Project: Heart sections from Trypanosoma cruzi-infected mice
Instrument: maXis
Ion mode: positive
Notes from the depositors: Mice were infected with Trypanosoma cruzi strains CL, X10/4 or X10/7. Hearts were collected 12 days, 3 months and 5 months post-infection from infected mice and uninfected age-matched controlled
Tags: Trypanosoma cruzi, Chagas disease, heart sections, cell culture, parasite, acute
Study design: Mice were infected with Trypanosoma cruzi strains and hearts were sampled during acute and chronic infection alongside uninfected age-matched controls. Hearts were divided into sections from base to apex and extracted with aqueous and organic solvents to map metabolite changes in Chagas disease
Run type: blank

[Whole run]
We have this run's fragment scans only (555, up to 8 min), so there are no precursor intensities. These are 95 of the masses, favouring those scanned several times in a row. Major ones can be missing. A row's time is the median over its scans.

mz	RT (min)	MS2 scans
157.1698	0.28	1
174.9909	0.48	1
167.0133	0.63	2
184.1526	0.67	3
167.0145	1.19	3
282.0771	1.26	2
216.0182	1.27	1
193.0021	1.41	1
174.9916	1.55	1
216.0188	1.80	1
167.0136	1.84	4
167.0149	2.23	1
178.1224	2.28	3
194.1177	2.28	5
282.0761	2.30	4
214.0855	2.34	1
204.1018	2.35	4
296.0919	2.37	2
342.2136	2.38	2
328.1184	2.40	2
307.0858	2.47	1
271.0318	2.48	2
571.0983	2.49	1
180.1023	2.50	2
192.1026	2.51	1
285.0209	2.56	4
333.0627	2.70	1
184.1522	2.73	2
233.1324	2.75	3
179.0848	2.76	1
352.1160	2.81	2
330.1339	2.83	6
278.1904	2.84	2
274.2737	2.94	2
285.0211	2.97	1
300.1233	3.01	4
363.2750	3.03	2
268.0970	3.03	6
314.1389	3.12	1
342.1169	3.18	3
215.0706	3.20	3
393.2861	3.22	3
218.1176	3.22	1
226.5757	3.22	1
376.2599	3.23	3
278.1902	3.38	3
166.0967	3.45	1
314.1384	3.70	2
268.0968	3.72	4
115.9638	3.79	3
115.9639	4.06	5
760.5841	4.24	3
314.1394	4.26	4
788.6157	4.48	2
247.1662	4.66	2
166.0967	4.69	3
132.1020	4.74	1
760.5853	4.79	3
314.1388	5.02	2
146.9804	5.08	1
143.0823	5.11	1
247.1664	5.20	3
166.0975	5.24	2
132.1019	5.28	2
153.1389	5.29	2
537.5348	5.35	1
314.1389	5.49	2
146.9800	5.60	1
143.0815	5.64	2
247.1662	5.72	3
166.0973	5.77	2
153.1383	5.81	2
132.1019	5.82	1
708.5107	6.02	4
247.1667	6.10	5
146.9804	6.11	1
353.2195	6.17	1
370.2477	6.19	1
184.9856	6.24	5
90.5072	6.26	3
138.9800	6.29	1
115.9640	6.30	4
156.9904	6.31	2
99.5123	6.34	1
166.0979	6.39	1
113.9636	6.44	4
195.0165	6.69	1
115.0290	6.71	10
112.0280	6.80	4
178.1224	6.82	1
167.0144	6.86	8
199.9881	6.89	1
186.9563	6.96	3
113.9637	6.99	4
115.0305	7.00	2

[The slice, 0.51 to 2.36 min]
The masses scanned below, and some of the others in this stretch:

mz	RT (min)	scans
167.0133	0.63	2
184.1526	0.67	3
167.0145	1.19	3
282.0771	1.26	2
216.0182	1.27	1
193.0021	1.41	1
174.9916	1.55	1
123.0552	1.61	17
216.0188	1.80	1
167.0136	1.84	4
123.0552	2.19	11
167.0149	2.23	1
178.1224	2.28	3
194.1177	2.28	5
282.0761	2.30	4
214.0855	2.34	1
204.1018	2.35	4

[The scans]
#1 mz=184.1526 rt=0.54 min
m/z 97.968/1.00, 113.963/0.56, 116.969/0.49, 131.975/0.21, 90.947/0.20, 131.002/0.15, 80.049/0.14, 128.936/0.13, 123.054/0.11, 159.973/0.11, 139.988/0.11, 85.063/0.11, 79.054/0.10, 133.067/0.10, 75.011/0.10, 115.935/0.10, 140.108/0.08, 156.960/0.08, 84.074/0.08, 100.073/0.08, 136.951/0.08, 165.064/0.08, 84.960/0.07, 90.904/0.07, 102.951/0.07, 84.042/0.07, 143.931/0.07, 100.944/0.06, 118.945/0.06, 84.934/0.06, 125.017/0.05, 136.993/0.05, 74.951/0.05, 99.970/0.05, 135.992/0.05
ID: Likely inorganic or metal-containing ion. A better scan would help confirm this.

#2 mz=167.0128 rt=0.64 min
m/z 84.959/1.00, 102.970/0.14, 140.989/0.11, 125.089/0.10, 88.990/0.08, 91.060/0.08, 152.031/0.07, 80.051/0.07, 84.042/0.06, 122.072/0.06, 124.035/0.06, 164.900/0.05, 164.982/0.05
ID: Likely inorganic or metal-containing ion. A better scan would help confirm this.

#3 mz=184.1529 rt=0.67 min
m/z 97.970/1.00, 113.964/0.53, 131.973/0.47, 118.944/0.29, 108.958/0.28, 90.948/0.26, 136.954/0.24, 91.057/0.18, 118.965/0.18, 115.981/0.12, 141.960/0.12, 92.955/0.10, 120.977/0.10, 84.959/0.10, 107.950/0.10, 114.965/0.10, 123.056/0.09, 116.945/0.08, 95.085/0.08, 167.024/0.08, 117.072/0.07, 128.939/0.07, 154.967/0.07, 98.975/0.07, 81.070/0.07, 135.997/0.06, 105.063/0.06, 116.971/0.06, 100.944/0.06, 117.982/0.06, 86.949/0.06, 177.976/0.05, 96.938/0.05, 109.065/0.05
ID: Likely inorganic or metal-containing ion.

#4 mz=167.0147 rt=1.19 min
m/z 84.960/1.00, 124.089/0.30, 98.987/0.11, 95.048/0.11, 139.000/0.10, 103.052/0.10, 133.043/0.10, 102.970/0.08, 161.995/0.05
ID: Likely inorganic or metal-containing ion.

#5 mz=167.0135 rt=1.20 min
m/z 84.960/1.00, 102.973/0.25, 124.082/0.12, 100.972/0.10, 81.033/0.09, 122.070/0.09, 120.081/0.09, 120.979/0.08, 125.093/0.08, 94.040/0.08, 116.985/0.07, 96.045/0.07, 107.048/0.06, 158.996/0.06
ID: Likely inorganic or metal-containing ion. A better scan would help confirm this.

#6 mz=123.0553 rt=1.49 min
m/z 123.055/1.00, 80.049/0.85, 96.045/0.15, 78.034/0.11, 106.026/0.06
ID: Likely Nicotinamide, NC(=O)c1cccnc1 (C6H6N2O, [M+H]+).
Candidates for C6H6N2O [M+H]+, with the chance of each:
  90% Nicotinamide, NC(=O)c1cccnc1
  10% something else
Peak assignments:
  78.034 C5H4N+ loss of CH3NO
  80.049 C5H6N+ loss of HNCO
  96.045 C5H6NO+ loss of HCN
  123.055 C6H7N2O+ (precursor)

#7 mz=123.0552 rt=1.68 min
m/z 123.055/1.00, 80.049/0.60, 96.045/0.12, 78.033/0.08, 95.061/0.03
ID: Likely Nicotinamide, NC(=O)c1cccnc1 (C6H6N2O, [M+H]+).
Candidates for C6H6N2O [M+H]+, with the chance of each:
  89% Nicotinamide, NC(=O)c1cccnc1
  11% something else
Peak assignments:
  78.033 C5H4N+ loss of CH3NO
  80.049 C5H6N+ loss of HNCO
  95.061 C5H7N2+ loss of CO
  96.045 C5H6NO+ loss of HCN
  123.055 C6H7N2O+ (precursor)

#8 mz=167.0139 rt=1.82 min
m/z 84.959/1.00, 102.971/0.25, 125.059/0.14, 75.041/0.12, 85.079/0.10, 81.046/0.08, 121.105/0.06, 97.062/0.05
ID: Reads as calcium adduct ion (CaC5H7N2O2+). A better scan would help confirm this.

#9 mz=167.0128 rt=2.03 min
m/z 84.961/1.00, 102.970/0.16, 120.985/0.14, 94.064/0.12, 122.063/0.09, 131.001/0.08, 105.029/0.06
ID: Likely inorganic or metal-containing ion.

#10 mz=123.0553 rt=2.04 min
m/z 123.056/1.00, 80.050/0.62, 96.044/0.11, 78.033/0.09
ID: Likely Nicotinamide, NC(=O)c1cccnc1 (C6H6N2O, [M+H]+). Likely class: Pyridines and derivatives.
Candidates for C6H6N2O [M+H]+, with the chance of each:
  90% Nicotinamide, NC(=O)c1cccnc1
  10% something else
Peak assignments:
  78.033 C5H4N+ loss of CH3NO
  80.050 C5H6N+ loss of HNCO
  96.044 C5H6NO+ loss of HCN
  123.056 C6H7N2O+ (precursor)

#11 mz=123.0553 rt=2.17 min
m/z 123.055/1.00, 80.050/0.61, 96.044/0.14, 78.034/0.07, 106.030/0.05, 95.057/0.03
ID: Likely Nicotinamide, NC(=O)c1cccnc1 (C6H6N2O, [M+H]+). Likely class: Pyridines and derivatives.
Candidates for C6H6N2O [M+H]+, with the chance of each:
  89% Nicotinamide, NC(=O)c1cccnc1
  11% something else
Peak assignments:
  78.034 C5H4N+ loss of CH3NO
  80.050 C5H6N+ loss of HNCO
  96.044 C5H6NO+ loss of HCN
  106.030 C6H4NO+ loss of NH3
  123.055 C6H7N2O+ (precursor)

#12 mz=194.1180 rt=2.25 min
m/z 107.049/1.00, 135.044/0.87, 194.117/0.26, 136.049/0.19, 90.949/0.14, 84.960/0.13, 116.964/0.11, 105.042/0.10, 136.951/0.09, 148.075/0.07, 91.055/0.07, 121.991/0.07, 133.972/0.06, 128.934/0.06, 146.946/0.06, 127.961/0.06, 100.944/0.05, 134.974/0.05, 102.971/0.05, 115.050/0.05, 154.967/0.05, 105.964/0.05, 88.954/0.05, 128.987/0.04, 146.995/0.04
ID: Composition C11H16NO2+; not identified further. A better scan would help confirm this.
Peak assignments:
  91.055 C7H7+ loss of C4H9NO2
  107.049 C7H7O+ loss of C4H9NO
  135.044 C8H7O2+ loss of C3H9N
  148.075 C9H10NO+ loss of C2H6O
  194.117 C11H16NO2+ (precursor)

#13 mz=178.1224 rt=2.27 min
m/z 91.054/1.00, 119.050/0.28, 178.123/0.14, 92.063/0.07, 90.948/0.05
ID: Composition C11H16NO+; not identified further. A better scan would help confirm this.
Peak assignments:
  91.054 C7H7+ loss of C4H9NO
  119.050 C8H7O+ loss of C3H9N
  178.123 C11H16NO+ (precursor)

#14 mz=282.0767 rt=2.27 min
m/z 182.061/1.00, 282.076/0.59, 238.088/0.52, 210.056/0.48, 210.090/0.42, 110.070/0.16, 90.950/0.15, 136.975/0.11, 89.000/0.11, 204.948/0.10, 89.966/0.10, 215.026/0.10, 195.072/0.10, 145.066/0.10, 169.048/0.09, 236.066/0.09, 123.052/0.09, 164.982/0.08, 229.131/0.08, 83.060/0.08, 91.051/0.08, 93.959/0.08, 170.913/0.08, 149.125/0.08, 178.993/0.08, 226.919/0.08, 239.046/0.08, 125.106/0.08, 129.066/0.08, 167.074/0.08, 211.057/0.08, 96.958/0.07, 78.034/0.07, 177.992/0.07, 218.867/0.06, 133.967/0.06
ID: Best ion formula, uncertain: C16H12NO4+.
Candidates for C16H11NO4 [M+H]+, with the chance of each:
  14% 2-(3-methylphenyl)-1,3-dioxoisoindole-5-carboxylic acid, Cc1cccc(N2C(=O)c3ccc(C(=O)O)cc3C2=O)c1
  86% something else
Peak assignments:
  78.034 C5H4N+
  145.066 C10H9O+ loss of C6H3NO3
  182.061 C12H8NO+ loss of C4H4O3
  210.056 C13H8NO2+ loss of C3H4O2
  210.090 C14H12NO+ loss of C2O3
  238.088 C15H12NO2+ loss of CO2
  282.076 C16H12NO4+ (precursor)

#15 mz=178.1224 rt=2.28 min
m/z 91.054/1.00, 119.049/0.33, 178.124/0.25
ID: Composition C11H16NO+; not identified further. A better scan would help confirm this.
Peak assignments:
  91.054 C7H7+ loss of C4H9NO
  119.049 C8H7O+ loss of C3H9N
  178.124 C11H16NO+ (precursor)

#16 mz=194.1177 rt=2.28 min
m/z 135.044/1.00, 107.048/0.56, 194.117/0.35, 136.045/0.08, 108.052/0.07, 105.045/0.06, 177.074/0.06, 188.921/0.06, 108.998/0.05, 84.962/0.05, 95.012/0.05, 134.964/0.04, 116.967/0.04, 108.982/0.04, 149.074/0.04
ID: Composition C11H16NO2+; not identified further. A better scan would help confirm this.
Candidates for C11H16NO2 [M]+, with the chance of each:
  24% (4-carboxyphenyl)methyl-trimethylazanium, C[N+](C)(C)Cc1ccc(C(=O)O)cc1
  76% something else
Peak assignments:
  95.012 C5H3O2+ loss of C6H13N
  107.048 C7H7O+ loss of C4H9NO
  135.044 C8H7O2+ loss of C3H9N
  194.117 C11H16NO2+ (precursor)

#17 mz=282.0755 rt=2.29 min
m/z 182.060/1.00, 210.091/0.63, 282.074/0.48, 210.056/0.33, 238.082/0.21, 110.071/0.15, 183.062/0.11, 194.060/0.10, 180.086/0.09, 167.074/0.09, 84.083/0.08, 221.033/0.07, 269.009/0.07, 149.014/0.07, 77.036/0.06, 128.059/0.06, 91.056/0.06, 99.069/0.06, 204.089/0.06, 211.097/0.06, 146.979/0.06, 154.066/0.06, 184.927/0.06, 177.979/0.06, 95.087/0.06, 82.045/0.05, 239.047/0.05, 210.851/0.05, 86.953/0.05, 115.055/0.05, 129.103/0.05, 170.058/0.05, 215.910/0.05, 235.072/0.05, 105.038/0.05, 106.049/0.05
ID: Best ion formula, uncertain: C16H12NO4+. A better scan would help confirm this.
Peak assignments:
  91.056 C7H7+ loss of C9H5NO4
  115.055 C9H7+ loss of C7H5NO4
  154.066 C11H8N+ loss of C5H4O4
  182.060 C12H8NO+ loss of C4H4O3
  194.060 C13H8NO+ loss of C3H4O3
  210.056 C13H8NO2+ loss of C3H4O2
  210.091 C14H12NO+ loss of C2O3
  282.074 C16H12NO4+ (precursor)

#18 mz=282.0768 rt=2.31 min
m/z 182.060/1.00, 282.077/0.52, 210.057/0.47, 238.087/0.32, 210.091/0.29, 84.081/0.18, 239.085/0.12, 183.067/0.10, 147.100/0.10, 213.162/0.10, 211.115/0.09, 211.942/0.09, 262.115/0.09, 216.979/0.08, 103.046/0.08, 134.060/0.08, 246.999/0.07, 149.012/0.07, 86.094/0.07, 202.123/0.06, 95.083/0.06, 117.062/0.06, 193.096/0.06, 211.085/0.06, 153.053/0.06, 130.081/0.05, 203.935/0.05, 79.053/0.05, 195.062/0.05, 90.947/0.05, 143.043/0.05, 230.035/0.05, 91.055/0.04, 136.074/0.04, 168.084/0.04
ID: Best ion formula, uncertain: C16H12NO4+.
Peak assignments:
  79.053 C6H7+
  91.055 C7H7+ loss of C9H5NO4
  134.060 C8H8NO+ loss of C8H4O3
  182.060 C12H8NO+ loss of C4H4O3
  210.057 C13H8NO2+ loss of C3H4O2
  210.091 C14H12NO+ loss of C2O3
  238.087 C15H12NO2+ loss of CO2
  282.077 C16H12NO4+ (precursor)

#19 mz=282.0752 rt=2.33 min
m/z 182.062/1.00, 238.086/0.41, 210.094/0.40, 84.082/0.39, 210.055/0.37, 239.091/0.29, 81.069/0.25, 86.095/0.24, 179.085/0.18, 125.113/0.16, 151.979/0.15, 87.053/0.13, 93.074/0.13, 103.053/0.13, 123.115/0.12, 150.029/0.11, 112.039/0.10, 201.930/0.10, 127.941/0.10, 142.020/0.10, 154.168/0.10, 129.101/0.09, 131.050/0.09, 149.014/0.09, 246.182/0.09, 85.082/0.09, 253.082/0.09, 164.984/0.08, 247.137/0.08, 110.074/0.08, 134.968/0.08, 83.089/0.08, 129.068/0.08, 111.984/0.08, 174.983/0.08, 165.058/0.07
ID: Best ion formula, uncertain: C16H12NO4+. A better scan would help confirm this.

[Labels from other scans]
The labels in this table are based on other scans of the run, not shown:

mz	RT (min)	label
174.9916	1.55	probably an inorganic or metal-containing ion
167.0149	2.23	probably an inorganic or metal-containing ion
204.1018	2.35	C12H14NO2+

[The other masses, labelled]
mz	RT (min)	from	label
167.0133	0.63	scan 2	probably an inorganic or metal-containing ion
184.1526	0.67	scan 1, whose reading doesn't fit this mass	unassigned
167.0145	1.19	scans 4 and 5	probably an inorganic or metal-containing ion
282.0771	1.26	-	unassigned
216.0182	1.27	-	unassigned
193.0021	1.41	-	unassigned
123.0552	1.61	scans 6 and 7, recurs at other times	likely Nicotinamide, C6H6N2O [M+H]+ (perhaps background, or a peak's tail)
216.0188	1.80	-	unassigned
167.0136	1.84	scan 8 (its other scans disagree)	probably a calcium adduct ion
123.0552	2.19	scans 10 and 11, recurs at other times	likely Nicotinamide, C6H6N2O [M+H]+ (perhaps background, or a peak's tail)
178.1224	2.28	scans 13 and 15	probably C11H16NO+
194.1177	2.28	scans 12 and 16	probably C11H16NO2+
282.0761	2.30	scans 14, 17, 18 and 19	tentatively C16H12NO4+
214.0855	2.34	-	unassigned